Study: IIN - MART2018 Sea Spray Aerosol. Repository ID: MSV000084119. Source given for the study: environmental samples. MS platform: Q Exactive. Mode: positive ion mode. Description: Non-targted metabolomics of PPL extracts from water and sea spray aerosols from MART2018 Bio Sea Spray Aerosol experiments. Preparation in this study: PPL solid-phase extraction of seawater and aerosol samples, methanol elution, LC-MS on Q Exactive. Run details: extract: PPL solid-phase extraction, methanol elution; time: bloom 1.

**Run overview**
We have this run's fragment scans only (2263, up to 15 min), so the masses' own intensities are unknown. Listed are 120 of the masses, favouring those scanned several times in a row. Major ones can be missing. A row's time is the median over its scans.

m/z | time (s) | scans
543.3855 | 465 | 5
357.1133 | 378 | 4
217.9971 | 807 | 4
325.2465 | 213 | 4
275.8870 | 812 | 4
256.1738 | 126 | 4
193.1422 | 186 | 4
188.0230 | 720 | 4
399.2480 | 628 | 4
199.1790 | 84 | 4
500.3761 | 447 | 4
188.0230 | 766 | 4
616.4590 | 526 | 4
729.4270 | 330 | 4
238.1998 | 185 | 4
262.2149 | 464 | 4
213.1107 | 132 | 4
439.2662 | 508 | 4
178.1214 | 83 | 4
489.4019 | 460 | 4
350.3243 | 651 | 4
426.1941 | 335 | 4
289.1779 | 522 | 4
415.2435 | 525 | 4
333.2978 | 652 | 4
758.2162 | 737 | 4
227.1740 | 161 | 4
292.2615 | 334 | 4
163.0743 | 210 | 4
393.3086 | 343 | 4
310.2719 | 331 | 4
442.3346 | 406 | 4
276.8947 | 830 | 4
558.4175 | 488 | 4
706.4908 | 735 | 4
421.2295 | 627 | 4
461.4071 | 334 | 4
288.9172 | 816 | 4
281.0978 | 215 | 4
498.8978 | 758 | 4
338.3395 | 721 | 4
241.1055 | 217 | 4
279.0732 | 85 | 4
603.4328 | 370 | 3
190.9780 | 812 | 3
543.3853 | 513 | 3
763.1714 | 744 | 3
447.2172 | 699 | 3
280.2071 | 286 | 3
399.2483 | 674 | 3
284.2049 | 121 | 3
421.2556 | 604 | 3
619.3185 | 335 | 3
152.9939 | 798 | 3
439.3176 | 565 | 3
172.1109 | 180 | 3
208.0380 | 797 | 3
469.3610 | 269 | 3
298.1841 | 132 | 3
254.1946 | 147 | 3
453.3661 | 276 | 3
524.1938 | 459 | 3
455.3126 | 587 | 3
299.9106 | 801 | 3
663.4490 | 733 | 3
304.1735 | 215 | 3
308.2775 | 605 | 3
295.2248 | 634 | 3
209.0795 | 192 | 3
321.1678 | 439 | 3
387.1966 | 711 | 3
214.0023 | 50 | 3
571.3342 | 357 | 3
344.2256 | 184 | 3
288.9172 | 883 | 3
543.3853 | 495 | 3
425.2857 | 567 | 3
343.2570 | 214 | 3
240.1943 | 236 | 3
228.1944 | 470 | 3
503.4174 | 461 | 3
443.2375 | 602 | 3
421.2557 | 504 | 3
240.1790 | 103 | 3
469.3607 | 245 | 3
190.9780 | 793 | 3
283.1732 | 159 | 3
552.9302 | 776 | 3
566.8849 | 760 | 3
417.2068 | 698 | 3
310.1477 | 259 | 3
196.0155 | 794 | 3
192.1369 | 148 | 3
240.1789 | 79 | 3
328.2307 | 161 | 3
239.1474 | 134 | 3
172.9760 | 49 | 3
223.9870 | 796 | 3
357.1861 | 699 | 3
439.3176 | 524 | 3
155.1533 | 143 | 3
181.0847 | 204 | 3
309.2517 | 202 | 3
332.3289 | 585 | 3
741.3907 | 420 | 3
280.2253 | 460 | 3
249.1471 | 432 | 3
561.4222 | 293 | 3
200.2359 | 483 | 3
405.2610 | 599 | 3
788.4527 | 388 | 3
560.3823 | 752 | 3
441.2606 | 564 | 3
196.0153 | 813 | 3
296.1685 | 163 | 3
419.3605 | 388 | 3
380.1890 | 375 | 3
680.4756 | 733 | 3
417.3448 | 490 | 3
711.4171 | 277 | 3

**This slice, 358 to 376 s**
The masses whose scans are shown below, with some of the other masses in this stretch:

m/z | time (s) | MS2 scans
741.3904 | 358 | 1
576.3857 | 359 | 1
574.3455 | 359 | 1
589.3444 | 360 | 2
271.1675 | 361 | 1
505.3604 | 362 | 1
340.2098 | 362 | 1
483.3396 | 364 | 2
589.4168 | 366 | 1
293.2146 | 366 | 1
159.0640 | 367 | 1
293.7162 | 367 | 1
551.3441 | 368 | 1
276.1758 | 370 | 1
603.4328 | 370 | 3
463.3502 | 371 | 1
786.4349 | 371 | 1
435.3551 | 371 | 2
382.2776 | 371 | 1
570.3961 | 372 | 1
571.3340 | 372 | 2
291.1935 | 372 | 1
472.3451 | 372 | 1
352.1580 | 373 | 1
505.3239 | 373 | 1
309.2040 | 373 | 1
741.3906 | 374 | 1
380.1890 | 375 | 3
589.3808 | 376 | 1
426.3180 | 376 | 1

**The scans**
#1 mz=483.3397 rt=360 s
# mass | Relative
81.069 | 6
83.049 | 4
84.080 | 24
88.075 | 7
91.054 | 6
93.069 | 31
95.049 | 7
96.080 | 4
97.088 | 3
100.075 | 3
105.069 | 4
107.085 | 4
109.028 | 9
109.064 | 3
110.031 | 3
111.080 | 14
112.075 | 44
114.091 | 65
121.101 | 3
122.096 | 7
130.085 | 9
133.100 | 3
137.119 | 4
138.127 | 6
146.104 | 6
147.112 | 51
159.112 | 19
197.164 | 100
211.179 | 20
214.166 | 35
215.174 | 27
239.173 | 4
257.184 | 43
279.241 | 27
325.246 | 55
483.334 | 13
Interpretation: Ion formula probably C26H47N2O6+.
Annotated peaks:
- m/z 81.069 C6H9+
- m/z 84.080 C5H10N+
- m/z 88.075 C4H10NO+
- m/z 91.054 C7H7+
- m/z 93.069 C7H9+
- m/z 95.049 C6H7O+
- m/z 96.080 C6H10N+
- m/z 107.085 C8H11+
- m/z 109.028 C6H5O2+
- m/z 111.080 C7H11O+
- m/z 112.075 C6H10NO+
- m/z 114.091 C6H12NO+
- m/z 122.096 C8H12N+
- m/z 130.085 C6H12NO2+
- m/z 138.127 C9H16N+
- m/z 147.112 C6H15N2O2+
- m/z 159.112 C7H15N2O2+
- m/z 197.164 C11H21N2O+
- m/z 211.179 C12H23N2O+
- m/z 215.174 C11H23N2O2+
- m/z 257.184 C13H25N2O3+
- m/z 279.241 C17H31N2O+
- m/z 325.246 C18H33N2O3+
- m/z 483.334 C26H47N2O6+ (precursor)

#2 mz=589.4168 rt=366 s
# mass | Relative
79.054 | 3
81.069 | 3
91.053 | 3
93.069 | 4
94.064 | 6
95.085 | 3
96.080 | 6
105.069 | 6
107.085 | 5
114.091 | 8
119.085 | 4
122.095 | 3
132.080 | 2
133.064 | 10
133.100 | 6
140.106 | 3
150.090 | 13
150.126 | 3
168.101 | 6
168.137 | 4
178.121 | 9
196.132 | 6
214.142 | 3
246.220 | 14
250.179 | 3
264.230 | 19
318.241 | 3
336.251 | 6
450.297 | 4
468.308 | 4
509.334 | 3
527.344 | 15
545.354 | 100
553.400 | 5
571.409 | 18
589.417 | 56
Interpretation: Ion formula probably C34H57N2O6+.
Annotated peaks:
- m/z 93.069 C7H9+
- m/z 94.064 C6H8N+
- m/z 96.080 C6H10N+
- m/z 105.069 C8H9+
- m/z 107.085 C8H11+
- m/z 114.091 C6H12NO+
- m/z 119.085 C9H11+
- m/z 133.064 C9H9O+
- m/z 133.100 C10H13+
- m/z 150.090 C9H12NO+
- m/z 168.101 C9H14NO2+
- m/z 178.121 C11H16NO+
- m/z 196.132 C11H18NO2+
- m/z 246.220 C17H28N+
- m/z 264.230 C17H30NO+
- m/z 336.251 C20H34NO3+
- m/z 527.344 C31H47N2O5+
- m/z 545.354 C31H49N2O6+ (C3H8 lost)
- m/z 589.417 C34H57N2O6+ (precursor)

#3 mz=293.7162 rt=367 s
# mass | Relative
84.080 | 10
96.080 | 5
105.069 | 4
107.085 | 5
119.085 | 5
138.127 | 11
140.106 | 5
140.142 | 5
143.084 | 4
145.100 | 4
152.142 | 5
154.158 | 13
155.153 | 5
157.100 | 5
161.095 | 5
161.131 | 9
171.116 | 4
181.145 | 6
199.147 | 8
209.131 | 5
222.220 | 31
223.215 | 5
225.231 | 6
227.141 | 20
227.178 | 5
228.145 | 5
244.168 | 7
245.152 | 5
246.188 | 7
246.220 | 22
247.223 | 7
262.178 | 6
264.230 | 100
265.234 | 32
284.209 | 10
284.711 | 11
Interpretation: Low-mass fragments fit 84.080 C5H10N+. Formula: undetermined. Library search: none.

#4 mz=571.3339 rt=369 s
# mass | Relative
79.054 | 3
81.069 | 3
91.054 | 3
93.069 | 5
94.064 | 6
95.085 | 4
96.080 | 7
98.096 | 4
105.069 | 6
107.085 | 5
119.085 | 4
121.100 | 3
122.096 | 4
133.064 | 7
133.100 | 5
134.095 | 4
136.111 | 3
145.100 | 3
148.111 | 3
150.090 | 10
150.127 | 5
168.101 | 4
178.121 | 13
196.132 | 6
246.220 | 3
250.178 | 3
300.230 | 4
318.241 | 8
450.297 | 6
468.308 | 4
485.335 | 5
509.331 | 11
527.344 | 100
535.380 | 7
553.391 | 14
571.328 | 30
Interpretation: Ion C32H47N2O7+, likely [M+H]+ of C32H46N2O7; structure open.
Annotated peaks:
- m/z 93.069 C7H9+
- m/z 94.064 C6H8N+
- m/z 95.085 C7H11+
- m/z 96.080 C6H10N+
- m/z 105.069 C8H9+
- m/z 107.085 C8H11+
- m/z 119.085 C9H11+
- m/z 133.064 C9H9O+
- m/z 133.100 C10H13+
- m/z 150.090 C9H12NO+
- m/z 150.127 C10H16N+
- m/z 168.101 C9H14NO2+
- m/z 178.121 C11H16NO+
- m/z 196.132 C11H18NO2+
- m/z 318.241 C20H32NO2+
- m/z 450.297 C29H40NO3+
- m/z 485.335 C29H45N2O4+ (C3H2O3 lost)
- m/z 527.344 C31H47N2O5+ (CO2 lost)
- m/z 571.328 C32H47N2O7+ (precursor)

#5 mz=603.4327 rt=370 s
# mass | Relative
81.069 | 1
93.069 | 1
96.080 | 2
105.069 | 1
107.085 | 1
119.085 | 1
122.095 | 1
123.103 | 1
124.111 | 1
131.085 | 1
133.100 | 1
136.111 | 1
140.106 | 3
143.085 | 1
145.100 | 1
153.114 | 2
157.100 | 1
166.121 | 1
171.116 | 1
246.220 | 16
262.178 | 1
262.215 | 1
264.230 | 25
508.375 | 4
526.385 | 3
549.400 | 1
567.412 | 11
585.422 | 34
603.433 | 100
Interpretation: Ion formula C35H59N2O6+; adduct and structure open.
Annotated peaks:
- m/z 96.080 C6H10N+
- m/z 140.106 C8H14NO+
- m/z 166.121 C10H16NO+
- m/z 246.220 C17H28N+
- m/z 264.230 C17H30NO+
- m/z 508.375 C33H50NO3+
- m/z 526.385 C33H52NO4+ (C2H7NO2 lost)
- m/z 567.412 C35H55N2O4+ (2 H2O lost)
- m/z 585.422 C35H57N2O5+ (H2O lost)
- m/z 603.433 C35H59N2O6+ (precursor)

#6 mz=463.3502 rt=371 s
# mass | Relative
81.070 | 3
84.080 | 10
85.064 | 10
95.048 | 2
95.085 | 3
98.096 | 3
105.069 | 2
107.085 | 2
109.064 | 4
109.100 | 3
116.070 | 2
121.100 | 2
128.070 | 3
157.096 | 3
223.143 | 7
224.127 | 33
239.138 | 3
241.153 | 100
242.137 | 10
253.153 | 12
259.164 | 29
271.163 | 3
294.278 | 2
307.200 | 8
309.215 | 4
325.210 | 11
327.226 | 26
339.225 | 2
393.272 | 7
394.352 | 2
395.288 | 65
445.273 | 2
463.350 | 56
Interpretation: Neutral losses: C5H8 to 395.288. Candidate ion formulas, none certain: C27H47N2O4+ 0.86. Top candidate: [M+H]+ of C27H46N2O4. Under C27H47N2O4+: fragments: 395.288 C22H39N2O4+, 393.272 C22H37N2O4+, 327.226 C17H31N2O4+, 325.210 C17H29N2O4+, 307.200 C17H27N2O3+, 259.164 C12H23N2O4+, 253.153 C13H21N2O3+, 242.137 C12H20NO4+, 241.153 C12H21N2O3+, 224.127 C12H18NO3+, 223.143 C12H19N2O2+, 85.064 C5H9O+, 84.080 C5H10N+. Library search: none.

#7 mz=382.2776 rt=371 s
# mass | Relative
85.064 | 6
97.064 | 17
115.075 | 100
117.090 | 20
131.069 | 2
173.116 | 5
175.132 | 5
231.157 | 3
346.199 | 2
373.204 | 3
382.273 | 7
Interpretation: Ion C18H40NO7+, likely [M+NH4]+ of C18H36O7; structure open. Likely class: Organooxygen compounds.
Candidates for C18H36O7 [M+NH4]+, with the chance of each:
- CC(O)COC(C)COC(C)COC(C)COC(C)COCC1CO1 (in silico), p=7%
- CC(O)COC(C)COCC(C)OCC(C)OCC1COC(C)(C)O1, p=4%
- CC(=O)COCC(C)OCC(C)OCC(C)OCC(C)OCC(C)O (in silico), p=3%
- something else, p=86%
Annotated peaks:
- m/z 85.064 C5H9O+
- m/z 97.064 C6H9O+
- m/z 115.075 C6H11O2+
- m/z 117.090 C6H13O2+
- m/z 173.116 C9H17O3+
- m/z 175.132 C9H19O3+
- m/z 382.273 C18H40NO7+ (precursor)

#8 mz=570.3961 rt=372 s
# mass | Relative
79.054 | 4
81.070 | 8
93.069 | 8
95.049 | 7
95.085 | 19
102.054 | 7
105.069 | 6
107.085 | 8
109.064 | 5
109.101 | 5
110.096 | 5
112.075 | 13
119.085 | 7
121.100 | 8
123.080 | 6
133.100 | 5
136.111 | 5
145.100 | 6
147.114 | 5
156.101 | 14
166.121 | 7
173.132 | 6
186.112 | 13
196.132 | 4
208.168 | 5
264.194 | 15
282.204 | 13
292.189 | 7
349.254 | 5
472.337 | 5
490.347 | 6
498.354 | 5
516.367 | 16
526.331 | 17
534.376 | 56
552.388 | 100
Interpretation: Ion C31H56NO8+, likely [M+H]+ of C31H55NO8; structure open.
Annotated peaks:
- m/z 79.054 C6H7+
- m/z 81.070 C6H9+
- m/z 93.069 C7H9+
- m/z 95.049 C6H7O+
- m/z 95.085 C7H11+
- m/z 102.054 C4H8NO2+
- m/z 105.069 C8H9+
- m/z 107.085 C8H11+
- m/z 109.064 C7H9O+
- m/z 109.101 C8H13+
- m/z 110.096 C7H12N+
- m/z 112.075 C6H10NO+
- m/z 119.085 C9H11+
- m/z 121.100 C9H13+
- m/z 123.080 C8H11O+
- m/z 133.100 C10H13+
- m/z 136.111 C9H14N+
- m/z 145.100 C11H13+
- m/z 156.101 C8H14NO2+
- m/z 166.121 C10H16NO+
- m/z 173.132 C13H17+
- m/z 186.112 C9H16NO3+
- m/z 196.132 C11H18NO2+
- m/z 208.168 C13H22NO+
- m/z 264.194 C16H26NO2+
- m/z 282.204 C16H28NO3+
- m/z 292.189 C17H26NO3+
- m/z 498.354 C31H48NO4+
- m/z 534.376 C31H52NO6+ (2 H2O lost)

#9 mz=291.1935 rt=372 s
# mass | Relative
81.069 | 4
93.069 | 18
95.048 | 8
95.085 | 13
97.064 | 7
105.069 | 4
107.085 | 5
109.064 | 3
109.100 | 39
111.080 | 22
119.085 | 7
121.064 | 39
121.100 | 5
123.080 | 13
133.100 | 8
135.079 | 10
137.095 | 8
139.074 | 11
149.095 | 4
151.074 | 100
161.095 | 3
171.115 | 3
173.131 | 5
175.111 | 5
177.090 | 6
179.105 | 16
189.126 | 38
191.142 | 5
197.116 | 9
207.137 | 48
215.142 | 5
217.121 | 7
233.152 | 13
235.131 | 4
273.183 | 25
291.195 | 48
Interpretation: Ion formula C18H27O3+; adduct and structure open.
Annotated peaks:
- m/z 93.069 C7H9+
- m/z 95.048 C6H7O+
- m/z 95.085 C7H11+
- m/z 97.064 C6H9O+
- m/z 107.085 C8H11+
- m/z 109.100 C8H13+
- m/z 111.080 C7H11O+
- m/z 119.085 C9H11+
- m/z 121.064 C8H9O+
- m/z 121.100 C9H13+
- m/z 123.080 C8H11O+
- m/z 133.100 C10H13+
- m/z 135.079 C9H11O+
- m/z 137.095 C9H13O+
- m/z 139.074 C8H11O2+
- m/z 151.074 C9H11O2+
- m/z 173.131 C13H17+
- m/z 175.111 C12H15O+
- m/z 177.090 C11H13O2+
- m/z 179.105 C11H15O2+
- m/z 189.126 C13H17O+
- m/z 191.142 C13H19O+
- m/z 197.116 C11H17O3+ (C7H10 lost)
- m/z 207.137 C13H19O2+ (C5H8O lost)
- m/z 215.142 C15H19O+ (C3H8O2 lost)
- m/z 217.121 C14H17O2+ (C4H10O lost)
- m/z 233.152 C15H21O2+ (C3H6O lost)
- m/z 235.131 C14H19O3+ (C4H8 lost)
- m/z 273.183 C18H25O2+ (H2O lost)
- m/z 291.195 C18H27O3+ (precursor)

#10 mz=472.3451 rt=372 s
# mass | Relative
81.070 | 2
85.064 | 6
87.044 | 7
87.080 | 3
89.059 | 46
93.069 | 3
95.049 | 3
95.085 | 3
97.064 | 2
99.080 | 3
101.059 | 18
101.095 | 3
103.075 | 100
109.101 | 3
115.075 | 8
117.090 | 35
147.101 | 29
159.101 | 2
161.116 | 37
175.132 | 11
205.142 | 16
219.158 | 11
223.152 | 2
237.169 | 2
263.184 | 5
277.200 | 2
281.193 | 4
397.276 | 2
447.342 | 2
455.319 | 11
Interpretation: Ion C22H50NO9+, likely [M+NH4]+ of C22H46O9; structure open. Likely class: Organooxygen compounds.
Annotated peaks:
- m/z 85.064 C5H9O+
- m/z 87.044 C4H7O2+
- m/z 89.059 C4H9O2+
- m/z 101.059 C5H9O2+
- m/z 103.075 C5H11O2+
- m/z 115.075 C6H11O2+
- m/z 117.090 C6H13O2+
- m/z 147.101 C7H15O3+
- m/z 161.116 C8H17O3+
- m/z 175.132 C9H19O3+
- m/z 205.142 C10H21O4+
- m/z 219.158 C11H23O4+
- m/z 455.319 C22H47O9+ (NH3 lost)

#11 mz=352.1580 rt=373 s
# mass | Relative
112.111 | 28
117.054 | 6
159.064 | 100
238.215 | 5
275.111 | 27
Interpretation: Ion formula C14H26NO9+; adduct and structure open.
Annotated peaks:
- m/z 117.054 C5H9O3+
- m/z 159.064 C7H11O4+
- m/z 275.111 C12H19O7+ (C2H7NO2 lost)

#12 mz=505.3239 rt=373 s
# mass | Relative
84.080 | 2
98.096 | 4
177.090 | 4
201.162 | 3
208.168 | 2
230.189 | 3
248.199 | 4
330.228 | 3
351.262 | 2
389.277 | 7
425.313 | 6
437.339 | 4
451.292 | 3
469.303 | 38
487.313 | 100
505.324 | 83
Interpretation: Ion formula C28H45N2O6+; adduct and structure open.
Annotated peaks:
- m/z 248.199 C16H26NO+
- m/z 389.277 C23H37N2O3+
- m/z 425.313 C27H41N2O2+ (CH4O4 lost)
- m/z 469.303 C28H41N2O4+ (2 H2O lost)
- m/z 487.313 C28H43N2O5+ (H2O lost)
- m/z 505.324 C28H45N2O6+ (precursor)

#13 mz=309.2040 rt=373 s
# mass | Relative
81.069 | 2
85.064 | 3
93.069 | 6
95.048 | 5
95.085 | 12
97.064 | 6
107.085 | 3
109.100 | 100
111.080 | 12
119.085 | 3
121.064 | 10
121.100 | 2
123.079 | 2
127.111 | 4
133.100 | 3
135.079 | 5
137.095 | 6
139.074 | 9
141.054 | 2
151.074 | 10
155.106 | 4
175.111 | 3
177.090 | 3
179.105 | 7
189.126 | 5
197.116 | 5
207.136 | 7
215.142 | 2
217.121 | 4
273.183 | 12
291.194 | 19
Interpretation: Ion formula C18H29O4+; adduct and structure open.
Annotated peaks:
- m/z 93.069 C7H9+
- m/z 95.048 C6H7O+
- m/z 95.085 C7H11+
- m/z 97.064 C6H9O+
- m/z 109.100 C8H13+
- m/z 111.080 C7H11O+
- m/z 121.064 C8H9O+
- m/z 135.079 C9H11O+
- m/z 137.095 C9H13O+
- m/z 139.074 C8H11O2+
- m/z 151.074 C9H11O2+
- m/z 179.105 C11H15O2+
- m/z 189.126 C13H17O+
- m/z 197.116 C11H17O3+
- m/z 207.136 C13H19O2+
- m/z 273.183 C18H25O2+ (2 H2O lost)
- m/z 291.194 C18H27O3+ (H2O lost)

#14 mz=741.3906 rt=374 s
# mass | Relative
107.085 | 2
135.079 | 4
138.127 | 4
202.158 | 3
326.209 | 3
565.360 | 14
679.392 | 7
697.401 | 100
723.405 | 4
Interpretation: Neutral losses: CO2 to 697.401, C6H8O6 to 565.360. Candidate ion formulas, none certain: C40H57N2O11+ 0.18. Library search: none.

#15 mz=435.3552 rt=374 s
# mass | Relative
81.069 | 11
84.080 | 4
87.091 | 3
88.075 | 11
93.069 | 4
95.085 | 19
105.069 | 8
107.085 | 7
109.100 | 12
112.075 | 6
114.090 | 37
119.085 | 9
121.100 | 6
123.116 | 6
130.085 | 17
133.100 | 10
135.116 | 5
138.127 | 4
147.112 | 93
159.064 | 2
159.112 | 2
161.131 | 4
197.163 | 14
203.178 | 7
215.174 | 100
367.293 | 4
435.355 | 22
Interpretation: Ion C26H47N2O3+, likely [M+H]+ of C26H46N2O3; structure open. Likely class: Prenol lipids.
Annotated peaks:
- m/z 81.069 C6H9+
- m/z 88.075 C4H10NO+
- m/z 93.069 C7H9+
- m/z 95.085 C7H11+
- m/z 105.069 C8H9+
- m/z 107.085 C8H11+
- m/z 109.100 C8H13+
- m/z 112.075 C6H10NO+
- m/z 114.090 C6H12NO+
- m/z 119.085 C9H11+
- m/z 121.100 C9H13+
- m/z 123.116 C9H15+
- m/z 130.085 C6H12NO2+
- m/z 133.100 C10H13+
- m/z 135.116 C10H15+
- m/z 138.127 C9H16N+
- m/z 147.112 C6H15N2O2+
- m/z 161.131 C12H17+
- m/z 197.163 C11H21N2O+
- m/z 203.178 C15H23+
- m/z 215.174 C11H23N2O2+
- m/z 435.355 C26H47N2O3+ (precursor)

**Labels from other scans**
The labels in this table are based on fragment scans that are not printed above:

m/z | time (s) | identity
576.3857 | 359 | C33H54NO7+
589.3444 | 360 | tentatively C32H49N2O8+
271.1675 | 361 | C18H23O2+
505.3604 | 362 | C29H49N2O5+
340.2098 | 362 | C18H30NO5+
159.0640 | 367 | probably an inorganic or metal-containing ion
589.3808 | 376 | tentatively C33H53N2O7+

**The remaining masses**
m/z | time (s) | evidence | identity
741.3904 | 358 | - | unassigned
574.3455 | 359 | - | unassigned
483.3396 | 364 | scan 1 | tentatively C26H47N2O6+
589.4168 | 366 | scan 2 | tentatively C34H57N2O6+
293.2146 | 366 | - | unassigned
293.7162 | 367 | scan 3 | unassigned
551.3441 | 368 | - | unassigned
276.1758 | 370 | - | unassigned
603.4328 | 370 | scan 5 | C35H59N2O6+
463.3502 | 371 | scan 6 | unassigned
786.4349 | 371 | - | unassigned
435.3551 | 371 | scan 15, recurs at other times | probably C26H46N2O3 [M+H]+ (perhaps background, or a peak's tail)
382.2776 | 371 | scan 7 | probably C18H36O7 [M+NH4]+
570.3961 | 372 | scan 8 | probably C31H55NO8 [M+H]+
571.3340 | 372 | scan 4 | probably C32H46N2O7 [M+H]+
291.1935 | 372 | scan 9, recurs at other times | C18H27O3+ (perhaps background, or a peak's tail)
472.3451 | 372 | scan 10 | probably C22H46O9 [M+NH4]+
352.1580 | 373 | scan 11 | C14H26NO9+
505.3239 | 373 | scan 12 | C28H45N2O6+
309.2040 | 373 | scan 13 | C18H29O4+
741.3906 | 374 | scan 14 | unassigned
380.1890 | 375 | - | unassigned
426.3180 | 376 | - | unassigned